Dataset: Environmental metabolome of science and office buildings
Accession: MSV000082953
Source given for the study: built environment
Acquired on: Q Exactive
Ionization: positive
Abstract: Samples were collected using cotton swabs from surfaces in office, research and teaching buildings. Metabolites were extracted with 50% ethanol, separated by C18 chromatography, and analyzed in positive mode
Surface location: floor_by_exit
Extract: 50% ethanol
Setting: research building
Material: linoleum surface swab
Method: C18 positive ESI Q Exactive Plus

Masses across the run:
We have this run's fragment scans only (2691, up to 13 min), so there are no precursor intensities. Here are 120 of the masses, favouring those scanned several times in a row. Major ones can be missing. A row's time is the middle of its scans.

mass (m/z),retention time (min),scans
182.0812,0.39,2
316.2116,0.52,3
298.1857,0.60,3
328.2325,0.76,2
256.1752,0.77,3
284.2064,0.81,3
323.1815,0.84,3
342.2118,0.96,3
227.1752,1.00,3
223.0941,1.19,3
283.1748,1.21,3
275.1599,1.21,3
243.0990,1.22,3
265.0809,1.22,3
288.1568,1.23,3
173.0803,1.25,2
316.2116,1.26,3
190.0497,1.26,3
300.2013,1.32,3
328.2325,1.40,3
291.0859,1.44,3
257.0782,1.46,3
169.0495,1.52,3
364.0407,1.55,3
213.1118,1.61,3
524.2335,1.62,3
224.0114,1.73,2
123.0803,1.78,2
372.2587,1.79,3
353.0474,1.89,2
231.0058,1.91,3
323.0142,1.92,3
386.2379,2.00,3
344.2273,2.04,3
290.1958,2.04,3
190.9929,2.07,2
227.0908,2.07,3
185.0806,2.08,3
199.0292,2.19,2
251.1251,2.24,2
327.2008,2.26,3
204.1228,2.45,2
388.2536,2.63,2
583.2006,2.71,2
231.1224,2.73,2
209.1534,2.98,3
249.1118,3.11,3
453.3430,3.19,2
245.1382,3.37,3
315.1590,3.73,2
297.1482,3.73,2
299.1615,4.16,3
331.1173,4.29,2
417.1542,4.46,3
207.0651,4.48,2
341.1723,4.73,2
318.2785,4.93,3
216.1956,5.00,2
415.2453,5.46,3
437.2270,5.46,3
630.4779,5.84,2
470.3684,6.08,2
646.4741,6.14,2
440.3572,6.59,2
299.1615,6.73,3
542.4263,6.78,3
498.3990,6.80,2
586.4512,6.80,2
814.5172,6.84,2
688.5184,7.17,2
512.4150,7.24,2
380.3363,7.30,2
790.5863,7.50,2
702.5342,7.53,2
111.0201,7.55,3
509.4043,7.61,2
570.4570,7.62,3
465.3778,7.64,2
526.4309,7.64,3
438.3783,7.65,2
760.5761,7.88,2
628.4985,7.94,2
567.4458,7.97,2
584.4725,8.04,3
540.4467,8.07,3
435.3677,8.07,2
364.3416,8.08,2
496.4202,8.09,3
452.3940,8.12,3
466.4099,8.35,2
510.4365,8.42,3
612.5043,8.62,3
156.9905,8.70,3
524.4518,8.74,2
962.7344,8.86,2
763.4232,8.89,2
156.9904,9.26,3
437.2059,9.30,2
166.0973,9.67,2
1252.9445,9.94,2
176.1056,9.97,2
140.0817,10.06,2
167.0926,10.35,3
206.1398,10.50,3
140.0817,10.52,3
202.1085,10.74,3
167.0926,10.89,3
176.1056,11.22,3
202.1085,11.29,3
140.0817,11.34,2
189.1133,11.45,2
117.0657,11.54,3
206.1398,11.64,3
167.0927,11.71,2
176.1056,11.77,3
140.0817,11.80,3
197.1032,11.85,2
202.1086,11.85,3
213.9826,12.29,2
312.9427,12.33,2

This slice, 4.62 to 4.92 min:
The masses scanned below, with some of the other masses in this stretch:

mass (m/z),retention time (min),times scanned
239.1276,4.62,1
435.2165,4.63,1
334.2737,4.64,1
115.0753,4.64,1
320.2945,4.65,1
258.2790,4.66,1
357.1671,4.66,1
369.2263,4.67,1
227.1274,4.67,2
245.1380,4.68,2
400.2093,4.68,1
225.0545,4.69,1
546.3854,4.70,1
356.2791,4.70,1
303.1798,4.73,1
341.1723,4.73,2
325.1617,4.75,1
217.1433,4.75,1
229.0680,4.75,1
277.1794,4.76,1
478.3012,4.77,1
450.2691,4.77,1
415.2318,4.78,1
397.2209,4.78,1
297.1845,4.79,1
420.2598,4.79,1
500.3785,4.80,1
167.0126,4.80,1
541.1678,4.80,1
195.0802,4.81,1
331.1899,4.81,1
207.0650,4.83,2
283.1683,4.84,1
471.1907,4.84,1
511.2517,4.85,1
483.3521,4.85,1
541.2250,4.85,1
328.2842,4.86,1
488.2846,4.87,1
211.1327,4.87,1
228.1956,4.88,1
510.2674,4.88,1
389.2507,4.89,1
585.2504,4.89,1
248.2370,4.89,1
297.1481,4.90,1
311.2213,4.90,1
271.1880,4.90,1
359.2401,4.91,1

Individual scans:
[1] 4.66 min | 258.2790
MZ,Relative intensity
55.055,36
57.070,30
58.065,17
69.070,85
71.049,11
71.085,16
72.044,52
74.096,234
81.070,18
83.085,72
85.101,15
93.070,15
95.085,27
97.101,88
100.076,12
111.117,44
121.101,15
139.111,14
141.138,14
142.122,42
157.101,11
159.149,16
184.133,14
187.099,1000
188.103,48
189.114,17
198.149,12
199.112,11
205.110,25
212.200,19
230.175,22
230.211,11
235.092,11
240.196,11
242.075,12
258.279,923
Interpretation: Tentative composition C16H36NO+.

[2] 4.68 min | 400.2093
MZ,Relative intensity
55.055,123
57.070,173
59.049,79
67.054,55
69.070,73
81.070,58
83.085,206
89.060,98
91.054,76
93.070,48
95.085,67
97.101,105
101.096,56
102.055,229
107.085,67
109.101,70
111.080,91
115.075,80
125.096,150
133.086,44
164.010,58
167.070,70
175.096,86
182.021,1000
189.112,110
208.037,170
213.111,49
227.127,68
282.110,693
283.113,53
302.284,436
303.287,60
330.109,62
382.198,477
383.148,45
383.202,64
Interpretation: Mass differences fit H2O to 382.198. Small ions: 167.070 C9H11O3+, 125.096 C8H13O+, 115.075 C6H11O2+, 111.080 C7H11O+, 109.101 C8H13+, 107.085 C8H11+, 102.055 C4H8NO2+, 101.096 C6H13O+, 97.101 C7H13+, 95.085 C7H11+, 91.054 C7H7+, 89.060 C4H9O2+, 83.085 C6H11+, 81.070 C6H9+, 69.070 C5H9+, 67.054 C5H7+, 59.049 C3H7O+, 57.070 C4H9+, 55.055 C4H7+. Ranked ion formulas (unconfirmed): C16H35NO8P+, score 0.39; C21H31NNaO5+, score 0.37. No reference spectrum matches.

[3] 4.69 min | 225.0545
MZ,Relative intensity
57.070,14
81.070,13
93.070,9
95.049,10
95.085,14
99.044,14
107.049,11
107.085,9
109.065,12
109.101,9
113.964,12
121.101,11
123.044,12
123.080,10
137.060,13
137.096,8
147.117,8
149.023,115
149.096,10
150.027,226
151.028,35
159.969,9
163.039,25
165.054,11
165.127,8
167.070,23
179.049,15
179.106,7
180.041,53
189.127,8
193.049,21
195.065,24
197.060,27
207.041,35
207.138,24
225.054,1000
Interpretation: Tentative composition C14H9O3+.

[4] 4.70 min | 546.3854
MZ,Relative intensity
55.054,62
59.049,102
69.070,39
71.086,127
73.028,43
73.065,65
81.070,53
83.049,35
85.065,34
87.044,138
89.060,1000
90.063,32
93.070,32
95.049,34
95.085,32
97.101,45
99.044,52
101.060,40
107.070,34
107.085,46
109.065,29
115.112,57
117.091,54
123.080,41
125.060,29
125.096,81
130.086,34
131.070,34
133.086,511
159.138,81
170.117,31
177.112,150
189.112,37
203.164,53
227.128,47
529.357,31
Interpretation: C25H56NO11+; most likely C25H52O11 as [M+NH4]+. No structure assigned. Likely class: Organooxygen compounds.
Ranked candidates for C25H52O11 [M+NH4]+: CCCCCOCCOCCOCCOCCOCCOCCOCCOCCOCCOCCO: 0.22 | CC(C)CCOCCOCCOCCOCCOCCOCCOCCOCCOCCOCCO: 0.19 | CCC(C)COCCOCCOCCOCCOCCOCCOCCOCCOCCOCCO: 0.17 | none of these: 0.42
Annotated peaks: 227.128 C12H19O4+ | 203.164 C11H23O3+ | 177.112 C8H17O4+ | 159.138 C9H19O2+ | 125.096 C8H13O+ | 123.080 C8H11O+ | 117.091 C6H13O2+ | 115.112 C7H15O+ | 107.085 C8H11+ | 101.060 C5H9O2+ | 99.044 C5H7O2+ | 97.101 C7H13+ | 89.060 C4H9O2+ | 87.044 C4H7O2+ | 81.070 C6H9+ | 73.065 C4H9O+ | 73.028 C3H5O2+ | 71.086 C5H11+ | 59.049 C3H7O+ | 55.054 C4H7+

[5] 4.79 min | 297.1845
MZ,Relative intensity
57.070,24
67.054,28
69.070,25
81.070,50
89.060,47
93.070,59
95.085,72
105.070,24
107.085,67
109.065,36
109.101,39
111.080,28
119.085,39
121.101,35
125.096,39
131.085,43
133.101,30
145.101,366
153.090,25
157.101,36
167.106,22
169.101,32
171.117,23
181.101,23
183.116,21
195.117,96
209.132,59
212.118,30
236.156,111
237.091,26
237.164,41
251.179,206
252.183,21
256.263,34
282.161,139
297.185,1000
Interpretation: Ion formula C20H25O2+; adduct and structure open. Likely class: Prenol lipids.
Annotated peaks: 297.185 C20H25O2+ (precursor) | 282.161 C19H22O2+• | 251.179 C19H23+ (loss of CH2O2) | 237.164 C18H21+ (loss of C2H4O2) | 236.156 C18H20+• | 209.132 C16H17+ (loss of C4H8O2) | 195.117 C15H15+ | 183.116 C14H15+ | 181.101 C14H13+ | 171.117 C13H15+ | 169.101 C13H13+ | 167.106 C10H15O2+ | 157.101 C12H13+ | 153.090 C9H13O2+ | 145.101 C11H13+ | 131.085 C10H11+ | 125.096 C8H13O+ | 121.101 C9H13+ | 119.085 C9H11+ | 111.080 C7H11O+ | 109.101 C8H13+ | 109.065 C7H9O+ | 107.085 C8H11+ | 105.070 C8H9+ | 95.085 C7H11+ | 93.070 C7H9+ | 81.070 C6H9+ | 69.070 C5H9+ | 67.054 C5H7+ | 57.070 C4H9+

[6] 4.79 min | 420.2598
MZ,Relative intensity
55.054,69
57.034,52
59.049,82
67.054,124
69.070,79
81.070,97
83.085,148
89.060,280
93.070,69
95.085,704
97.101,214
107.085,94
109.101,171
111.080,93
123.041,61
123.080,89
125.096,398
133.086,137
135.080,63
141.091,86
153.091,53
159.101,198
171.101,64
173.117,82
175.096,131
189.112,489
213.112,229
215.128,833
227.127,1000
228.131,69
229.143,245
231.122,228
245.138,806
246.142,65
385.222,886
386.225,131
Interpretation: Tentative composition C20H38NO8+.
Annotated peaks: 385.222 C20H33O7+ (loss of H2O + NH3) | 245.138 C12H21O5+ | 231.122 C11H19O5+ | 229.143 C12H21O4+ | 227.127 C12H19O4+ | 215.128 C11H19O4+ | 213.112 C11H17O4+ | 189.112 C9H17O4+ | 175.096 C8H15O4+ | 173.117 C9H17O3+ | 171.101 C9H15O3+ | 159.101 C8H15O3+ | 153.091 C9H13O2+ | 141.091 C8H13O2+ | 135.080 C9H11O+ | 125.096 C8H13O+ | 123.080 C8H11O+ | 111.080 C7H11O+ | 109.101 C8H13+ | 107.085 C8H11+ | 97.101 C7H13+ | 95.085 C7H11+ | 93.070 C7H9+ | 89.060 C4H9O2+ | 83.085 C6H11+ | 81.070 C6H9+ | 69.070 C5H9+ | 67.054 C5H7+ | 59.049 C3H7O+ | 57.034 C3H5O+ | 55.054 C4H7+

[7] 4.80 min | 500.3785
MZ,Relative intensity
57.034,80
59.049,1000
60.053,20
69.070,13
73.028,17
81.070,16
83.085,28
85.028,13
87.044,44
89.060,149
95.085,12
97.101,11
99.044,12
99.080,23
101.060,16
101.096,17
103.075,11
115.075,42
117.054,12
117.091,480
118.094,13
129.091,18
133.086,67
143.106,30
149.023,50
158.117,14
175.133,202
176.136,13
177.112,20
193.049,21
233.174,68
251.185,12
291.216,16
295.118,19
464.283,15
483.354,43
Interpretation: Tentatively PPG (8), CC(O)COC(C)COC(C)COC(C)COC(C)COC(C)COC(C)COC(C)CO (C24H50O9, [M+NH4]+). Likely class: Organooxygen compounds.
Ranked candidates for C24H50O9 [M+NH4]+: PPG (8), CC(O)COC(C)COC(C)COC(C)COC(C)COC(C)COC(C)COC(C)CO: 0.70 | CC(O)COC(C)COC(C)COC(C)COCC(C)OCC(C)OCC(C)OCC(C)O: 0.06 | none of these: 0.24
Annotated peaks: 483.354 C24H51O9+ (loss of NH3) | 233.174 C12H25O4+ | 175.133 C9H19O3+ | 149.023 C8H5O3+ | 117.091 C6H13O2+ | 115.075 C6H11O2+ | 89.060 C4H9O2+ | 87.044 C4H7O2+ | 59.049 C3H7O+ | 57.034 C3H5O+

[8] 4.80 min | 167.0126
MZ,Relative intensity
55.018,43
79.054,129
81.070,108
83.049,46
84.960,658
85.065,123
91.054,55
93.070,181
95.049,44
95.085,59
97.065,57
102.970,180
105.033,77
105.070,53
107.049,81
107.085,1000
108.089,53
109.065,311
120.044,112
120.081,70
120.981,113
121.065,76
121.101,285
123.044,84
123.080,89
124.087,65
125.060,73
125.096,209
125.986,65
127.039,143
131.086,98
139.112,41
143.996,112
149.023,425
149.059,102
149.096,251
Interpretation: Likely inorganic or metal-containing ion. A better scan would help confirm this.

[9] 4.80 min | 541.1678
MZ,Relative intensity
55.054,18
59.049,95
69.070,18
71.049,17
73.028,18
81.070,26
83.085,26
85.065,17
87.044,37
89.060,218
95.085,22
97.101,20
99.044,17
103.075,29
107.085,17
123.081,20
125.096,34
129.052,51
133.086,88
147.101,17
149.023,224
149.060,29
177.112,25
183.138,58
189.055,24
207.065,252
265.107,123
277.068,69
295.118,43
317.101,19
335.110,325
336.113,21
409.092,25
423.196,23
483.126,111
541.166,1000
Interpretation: C26H30NaO11+; most likely C26H30O11 as [M+Na]+. No structure assigned.
Annotated peaks: 541.166 C26H30NaO11+ (precursor) | 483.126 C23H24NaO10+ (loss of C3H6O) | 335.110 C15H20NaO7+ | 317.101 C17H17O6+ | 295.118 C15H19O6+ | 277.068 C12H14NaO6+ | 265.107 C14H17O5+ | 207.065 C11H11O4+ | 189.055 C11H9O3+ | 183.138 C11H19O2+ | 177.112 C8H17O4+ | 149.060 C9H9O2+ | 149.023 C8H5O3+ | 147.101 C7H15O3+ | 129.052 C4H10NaO3+ | 125.096 C8H13O+ | 123.081 C8H11O+ | 107.085 C8H11+ | 103.075 C5H11O2+ | 99.044 C5H7O2+ | 97.101 C7H13+ | 95.085 C7H11+ | 89.060 C4H9O2+ | 87.044 C4H7O2+ | 85.065 C5H9O+ | 83.085 C6H11+ | 81.070 C6H9+ | 73.028 C3H5O2+ | 71.049 C4H7O+ | 69.070 C5H9+ | 59.049 C3H7O+ | 55.054 C4H7+

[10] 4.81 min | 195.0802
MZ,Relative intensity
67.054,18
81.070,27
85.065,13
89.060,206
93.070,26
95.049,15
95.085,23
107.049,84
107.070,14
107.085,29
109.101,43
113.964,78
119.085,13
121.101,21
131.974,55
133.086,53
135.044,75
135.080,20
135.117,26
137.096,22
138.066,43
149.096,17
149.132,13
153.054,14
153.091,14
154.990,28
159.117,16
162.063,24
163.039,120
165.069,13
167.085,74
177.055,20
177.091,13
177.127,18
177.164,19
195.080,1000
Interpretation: Tentative composition C14H11O+. Possibly formed in the source.

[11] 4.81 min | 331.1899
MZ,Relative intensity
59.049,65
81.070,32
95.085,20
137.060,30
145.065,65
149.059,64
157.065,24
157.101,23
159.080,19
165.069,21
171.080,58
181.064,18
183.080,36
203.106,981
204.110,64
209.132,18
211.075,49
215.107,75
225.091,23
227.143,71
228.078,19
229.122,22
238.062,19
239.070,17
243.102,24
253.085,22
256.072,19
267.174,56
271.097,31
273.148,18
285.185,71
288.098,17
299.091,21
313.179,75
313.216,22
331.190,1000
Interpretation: Tentatively 15-Hydroxy-7-oxodehydroabietic acid, CC(C)(O)c1ccc2c(c1)C(=O)CC1C(C)(C(=O)O)CCCC21C or a related isomer (C20H26O4, [M+H]+).
Ranked candidates for C20H26O4 [M+H]+: 15-Hydroxy-7-oxodehydroabietic acid, CC(C)(O)c1ccc2c(c1)C(=O)CC1C(C)(C(=O)O)CCCC21C: 0.39 | none of these: 0.61
Annotated peaks: 331.190 C20H27O4+ (precursor) | 313.179 C20H25O3+ (loss of H2O) | 285.185 C19H25O2+ (loss of CH2O2) | 267.174 C19H23O+ (loss of CH2O2 + H2O) | 227.143 C16H19O+ | 215.107 C14H15O2+ | 203.106 C13H15O2+ | 171.080 C12H11O+ | 149.059 C9H9O2+ | 145.065 C10H9O+ | 59.049 C3H7O+

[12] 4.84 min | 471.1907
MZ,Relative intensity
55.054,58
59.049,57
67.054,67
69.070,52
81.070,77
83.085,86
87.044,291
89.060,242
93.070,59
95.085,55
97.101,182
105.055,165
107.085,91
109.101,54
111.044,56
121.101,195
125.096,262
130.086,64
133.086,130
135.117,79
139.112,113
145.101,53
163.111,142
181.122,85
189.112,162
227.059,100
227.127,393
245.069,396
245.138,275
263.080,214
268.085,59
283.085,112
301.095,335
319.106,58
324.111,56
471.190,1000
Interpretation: Small ions: 163.111 C11H15O+, 145.101 C11H13+, 139.112 C9H15O+, 135.117 C10H15+, 130.086 C6H12NO2+, 125.096 C8H13O+, 121.101 C9H13+, 111.044 C6H7O2+, 109.101 C8H13+, 107.085 C8H11+, 105.055 C4H9O3+, 97.101 C7H13+, 95.085 C7H11+, 93.070 C7H9+, 89.060 C4H9O2+, 87.044 C4H7O2+, 83.085 C6H11+, 81.070 C6H9+, 69.070 C5H9+, 67.054 C5H7+, 59.049 C3H7O+, 55.054 C4H7+. Possible markers: 89.060 (polyethylene glycol unit). Ranked ion formulas (unconfirmed): C20H31N4O7S+, score 0.10. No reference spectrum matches.

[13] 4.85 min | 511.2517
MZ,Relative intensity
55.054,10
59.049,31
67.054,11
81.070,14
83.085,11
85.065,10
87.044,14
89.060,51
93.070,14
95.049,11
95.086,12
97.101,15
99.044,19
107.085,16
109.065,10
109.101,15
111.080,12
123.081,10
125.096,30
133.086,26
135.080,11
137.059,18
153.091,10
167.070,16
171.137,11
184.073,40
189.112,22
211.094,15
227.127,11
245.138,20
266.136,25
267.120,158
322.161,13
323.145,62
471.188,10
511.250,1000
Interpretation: Tentative composition C24H40NaO10+.
Annotated peaks: 511.250 C24H40NaO10+ (precursor) | 323.145 C15H24NaO6+ | 267.120 C12H20NaO5+ | 245.138 C12H21O5+ | 227.127 C12H19O4+ | 211.094 C9H16NaO4+ | 189.112 C9H17O4+ | 171.137 C10H19O2+ | 167.070 C9H11O3+ | 153.091 C9H13O2+ | 137.059 C8H9O2+ | 135.080 C9H11O+ | 125.096 C8H13O+ | 123.081 C8H11O+ | 111.080 C7H11O+ | 109.101 C8H13+ | 109.065 C7H9O+ | 107.085 C8H11+ | 99.044 C5H7O2+ | 97.101 C7H13+ | 95.086 C7H11+ | 95.049 C6H7O+ | 93.070 C7H9+ | 89.060 C4H9O2+ | 87.044 C4H7O2+ | 85.065 C5H9O+ | 83.085 C6H11+ | 81.070 C6H9+ | 67.054 C5H7+ | 59.049 C3H7O+ | 55.054 C4H7+

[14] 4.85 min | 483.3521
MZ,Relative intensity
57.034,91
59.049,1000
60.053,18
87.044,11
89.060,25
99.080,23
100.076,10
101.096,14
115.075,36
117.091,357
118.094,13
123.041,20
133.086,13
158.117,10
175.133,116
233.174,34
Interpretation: Comes out with scan 7, and together they fit one molecule, C24H50O9, as [M+NH4]+ there and [M+H]+ here. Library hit: PPG (8); C24H50O9; [M+H]+; CC(O)COC(C)COC(C)COC(C)COC(C)COC(C)COC(C)COC(C)CO. A positional isomer or stereoisomer could give the same spectrum. Compound class: Organic oxygen compounds > Organooxygen compounds.
Annotated peaks: 233.174 C12H25O4+ | 175.133 C9H19O3+ | 117.091 C6H13O2+ | 115.075 C6H11O2+ | 101.096 C6H13O+ | 99.080 C6H11O+ | 59.049 C3H7O+ | 57.034 C3H5O+

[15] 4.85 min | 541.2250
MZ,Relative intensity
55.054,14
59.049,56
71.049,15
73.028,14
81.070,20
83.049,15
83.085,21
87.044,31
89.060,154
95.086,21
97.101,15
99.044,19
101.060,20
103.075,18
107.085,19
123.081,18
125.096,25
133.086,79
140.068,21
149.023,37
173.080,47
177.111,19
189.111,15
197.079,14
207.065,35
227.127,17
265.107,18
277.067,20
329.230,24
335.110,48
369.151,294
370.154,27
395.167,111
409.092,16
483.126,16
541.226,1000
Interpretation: C24H38NaO12+; most likely C24H38O12 as [M+Na]+. No structure assigned. Likely class: Carboxylic acids and derivatives. A better scan would help confirm this.
Ranked candidates for C24H38O12 [M+Na]+: O=C(O)CCCCC(=O)OCCOC(=O)CCCCCCC(=O)OCCOC(=O)CCCCC(=O)O (in silico): 0.12 | none of these: 0.88
Annotated peaks: 541.226 C24H38NaO12+ (precursor) | 395.167 C18H28NaO8+ | 369.151 C16H26NaO8+ | 335.110 C15H20NaO7+ | 329.230 C16H34NaO5+ | 265.107 C14H17O5+ | 227.127 C12H19O4+ | 207.065 C11H11O4+ | 197.079 C8H14NaO4+ | 189.111 C9H17O4+ | 177.111 C8H17O4+ | 173.080 C8H13O4+ | 149.023 C8H5O3+ | 125.096 C8H13O+ | 123.081 C8H11O+ | 107.085 C8H11+ | 103.075 C5H11O2+ | 101.060 C5H9O2+ | 99.044 C5H7O2+ | 97.101 C7H13+ | 95.086 C7H11+ | 89.060 C4H9O2+ | 87.044 C4H7O2+ | 83.085 C6H11+ | 83.049 C5H7O+ | 81.070 C6H9+ | 73.028 C3H5O2+ | 71.049 C4H7O+ | 59.049 C3H7O+ | 55.054 C4H7+

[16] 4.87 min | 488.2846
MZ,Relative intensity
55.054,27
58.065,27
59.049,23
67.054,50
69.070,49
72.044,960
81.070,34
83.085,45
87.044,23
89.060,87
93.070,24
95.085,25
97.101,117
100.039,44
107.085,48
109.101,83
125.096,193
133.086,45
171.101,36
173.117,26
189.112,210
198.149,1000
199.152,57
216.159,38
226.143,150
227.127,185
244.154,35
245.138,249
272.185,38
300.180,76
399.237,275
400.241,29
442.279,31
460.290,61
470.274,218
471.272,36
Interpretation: Tentative composition C24H42NO9+. This ion alone may not settle the call.
Annotated peaks: 470.274 C24H40NO8+ (loss of H2O) | 460.290 C23H42NO8+ (loss of CO) | 399.237 C21H35O7+ (loss of C3H7NO2) | 300.180 C15H26NO5+ | 245.138 C12H21O5+ | 227.127 C12H19O4+ | 226.143 C12H20NO3+ | 198.149 C11H20NO2+ | 189.112 C9H17O4+ | 125.096 C8H13O+ | 109.101 C8H13+ | 107.085 C8H11+ | 100.039 C4H6NO2+ | 97.101 C7H13+ | 89.060 C4H9O2+ | 83.085 C6H11+ | 72.044 C3H6NO+ | 69.070 C5H9+ | 67.054 C5H7+

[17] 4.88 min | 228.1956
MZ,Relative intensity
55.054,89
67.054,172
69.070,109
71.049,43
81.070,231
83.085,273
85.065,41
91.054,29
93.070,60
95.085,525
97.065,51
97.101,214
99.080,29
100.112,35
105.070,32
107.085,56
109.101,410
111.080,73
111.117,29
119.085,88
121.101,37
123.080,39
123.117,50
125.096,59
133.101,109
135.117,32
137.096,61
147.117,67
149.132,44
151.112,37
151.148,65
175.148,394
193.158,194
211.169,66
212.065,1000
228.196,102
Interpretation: Ion formula C13H26NO2+; adduct and structure open. Likely class: Fatty Acyls.
Annotated peaks: 228.196 C13H26NO2+ (precursor) | 211.169 C13H23O2+ (loss of NH3) | 193.158 C13H21O+ (loss of H2O + NH3) | 175.148 C13H19+ (loss of 2 H2O + NH3) | 151.148 C11H19+ (loss of C2H7NO2) | 149.132 C11H17+ | 147.117 C11H15+ | 125.096 C8H13O+ | 123.117 C9H15+ | 119.085 C9H11+ | 111.080 C7H11O+ | 109.101 C8H13+ | 107.085 C8H11+ | 97.101 C7H13+ | 97.065 C6H9O+ | 95.085 C7H11+ | 93.070 C7H9+ | 85.065 C5H9O+ | 83.085 C6H11+ | 81.070 C6H9+ | 71.049 C4H7O+ | 69.070 C5H9+ | 67.054 C5H7+ | 55.054 C4H7+

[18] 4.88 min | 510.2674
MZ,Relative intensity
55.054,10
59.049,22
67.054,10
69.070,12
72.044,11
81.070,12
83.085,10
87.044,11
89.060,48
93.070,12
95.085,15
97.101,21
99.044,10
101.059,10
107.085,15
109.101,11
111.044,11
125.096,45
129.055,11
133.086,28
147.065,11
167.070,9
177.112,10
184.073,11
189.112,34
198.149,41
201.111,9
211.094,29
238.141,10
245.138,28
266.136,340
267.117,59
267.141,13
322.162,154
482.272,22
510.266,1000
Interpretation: Small ions: 125.096 C8H13O+, 97.101 C7H13+, 89.060 C4H9O2+, 59.049 C3H7O+. No formula scored well. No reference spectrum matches.

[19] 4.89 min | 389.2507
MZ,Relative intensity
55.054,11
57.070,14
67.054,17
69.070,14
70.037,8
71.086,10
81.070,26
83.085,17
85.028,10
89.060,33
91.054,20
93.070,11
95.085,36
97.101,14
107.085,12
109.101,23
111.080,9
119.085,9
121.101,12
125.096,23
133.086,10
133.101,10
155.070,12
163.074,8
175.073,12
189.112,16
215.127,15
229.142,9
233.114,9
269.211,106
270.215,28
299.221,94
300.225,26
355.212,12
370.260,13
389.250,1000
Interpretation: C18H38NaO7+; most likely C18H38O7 as [M+Na]+. No structure assigned. Likely class: Organooxygen compounds. This ion alone may not settle the call.
Annotated peaks: 389.250 C18H38NaO7+ (precursor) | 299.221 C17H31O4+ | 269.211 C16H29O3+ | 189.112 C9H17O4+ | 155.070 C8H11O3+ | 125.096 C8H13O+ | 121.101 C9H13+ | 119.085 C9H11+ | 111.080 C7H11O+ | 109.101 C8H13+ | 107.085 C8H11+ | 97.101 C7H13+ | 95.085 C7H11+ | 93.070 C7H9+ | 91.054 C7H7+ | 89.060 C4H9O2+ | 85.028 C4H5O2+ | 83.085 C6H11+ | 81.070 C6H9+ | 71.086 C5H11+ | 69.070 C5H9+ | 67.054 C5H7+ | 57.070 C4H9+ | 55.054 C4H7+

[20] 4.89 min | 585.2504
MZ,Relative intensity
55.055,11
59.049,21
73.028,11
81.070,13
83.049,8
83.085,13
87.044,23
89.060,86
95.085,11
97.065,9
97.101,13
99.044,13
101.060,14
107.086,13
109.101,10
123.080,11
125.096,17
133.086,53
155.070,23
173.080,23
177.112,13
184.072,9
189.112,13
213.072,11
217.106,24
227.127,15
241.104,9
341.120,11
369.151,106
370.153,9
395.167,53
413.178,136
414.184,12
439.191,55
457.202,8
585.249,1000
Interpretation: C26H42NaO13+; most likely C26H42O13 as [M+Na]+. No structure assigned. A better scan would help confirm this.
Annotated peaks: 585.249 C26H42NaO13+ (precursor) | 457.202 C20H34NaO10+ | 413.178 C18H30NaO9+ | 395.167 C18H28NaO8+ | 369.151 C16H26NaO8+ | 341.120 C14H22NaO8+ | 241.104 C10H18NaO5+ | 227.127 C12H19O4+ | 217.106 C10H17O5+ | 213.072 C8H14NaO5+ | 189.112 C9H17O4+ | 177.112 C8H17O4+ | 173.080 C8H13O4+ | 155.070 C8H11O3+ | 125.096 C8H13O+ | 123.080 C8H11O+ | 109.101 C8H13+ | 107.086 C8H11+ | 101.060 C5H9O2+ | 99.044 C5H7O2+ | 97.101 C7H13+ | 97.065 C6H9O+ | 95.085 C7H11+ | 89.060 C4H9O2+ | 87.044 C4H7O2+ | 83.085 C6H11+ | 83.049 C5H7O+ | 81.070 C6H9+ | 73.028 C3H5O2+ | 59.049 C3H7O+ | 55.055 C4H7+

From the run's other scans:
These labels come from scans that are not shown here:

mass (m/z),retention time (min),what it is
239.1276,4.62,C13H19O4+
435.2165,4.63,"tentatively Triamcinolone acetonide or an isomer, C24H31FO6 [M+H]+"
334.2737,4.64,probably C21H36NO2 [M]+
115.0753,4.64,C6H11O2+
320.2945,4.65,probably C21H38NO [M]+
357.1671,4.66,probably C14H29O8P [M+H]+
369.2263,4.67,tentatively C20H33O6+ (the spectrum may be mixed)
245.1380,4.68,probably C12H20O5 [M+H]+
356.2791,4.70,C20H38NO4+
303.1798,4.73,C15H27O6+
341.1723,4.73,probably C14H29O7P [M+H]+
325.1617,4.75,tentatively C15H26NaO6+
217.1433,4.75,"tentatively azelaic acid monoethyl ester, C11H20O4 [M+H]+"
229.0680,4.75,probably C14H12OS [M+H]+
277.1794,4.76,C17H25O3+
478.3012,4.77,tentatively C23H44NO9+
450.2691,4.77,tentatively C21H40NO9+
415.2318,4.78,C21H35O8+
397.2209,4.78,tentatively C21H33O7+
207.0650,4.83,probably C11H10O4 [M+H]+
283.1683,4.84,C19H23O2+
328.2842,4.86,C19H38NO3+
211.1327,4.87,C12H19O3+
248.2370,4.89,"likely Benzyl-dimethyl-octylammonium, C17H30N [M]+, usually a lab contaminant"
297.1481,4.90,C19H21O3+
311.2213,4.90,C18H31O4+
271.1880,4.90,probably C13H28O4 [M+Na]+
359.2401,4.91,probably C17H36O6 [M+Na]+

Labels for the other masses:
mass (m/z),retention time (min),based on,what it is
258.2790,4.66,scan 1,tentatively C16H36NO+
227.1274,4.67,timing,probably [M+H-H2O]+ of the molecule that gives 245.1380 (C12H20O5)
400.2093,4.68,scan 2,unlabelled
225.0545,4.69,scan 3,tentatively C14H9O3+
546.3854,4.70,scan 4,probably C25H52O11 [M+NH4]+
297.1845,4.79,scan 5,C20H25O2+
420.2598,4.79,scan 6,tentatively C20H38NO8+
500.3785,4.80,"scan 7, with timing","probably [M+NH4]+ of the molecule that gives 483.3521 (putatively PPG (8)), usually a lab contaminant"
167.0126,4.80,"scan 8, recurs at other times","probably an inorganic or metal-containing ion (perhaps background, or a peak's tail)"
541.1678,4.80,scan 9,probably C26H30O11 [M+Na]+
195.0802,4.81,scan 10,tentatively C14H11O+
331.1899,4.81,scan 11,"tentatively 15-Hydroxy-7-oxodehydroabietic acid or an isomer, C20H26O4 [M+H]+"
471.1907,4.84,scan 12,unlabelled
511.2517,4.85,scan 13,tentatively C24H40NaO10+
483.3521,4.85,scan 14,"putatively PPG (8), C24H50O9 [M+H]+, usually a lab contaminant"
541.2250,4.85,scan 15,probably C24H38O12 [M+Na]+
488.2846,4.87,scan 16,tentatively C24H42NO9+
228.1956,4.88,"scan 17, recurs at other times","C13H26NO2+ (perhaps background, or a peak's tail)"
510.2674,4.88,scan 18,unlabelled
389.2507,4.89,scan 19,probably C18H38O7 [M+Na]+
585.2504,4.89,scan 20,probably C26H42O13 [M+Na]+

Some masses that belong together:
- At 4.68 min, 2 masses probably come from one molecule, C12H20O5: 245.1380 [M+H]+ and 227.1274 [M+H-H2O]+.
- At 4.85 min, 2 masses probably come from one molecule, putatively PPG (8) (C24H50O9), usually a lab contaminant: 483.3521 [M+H]+ and 500.3785 [M+NH4]+.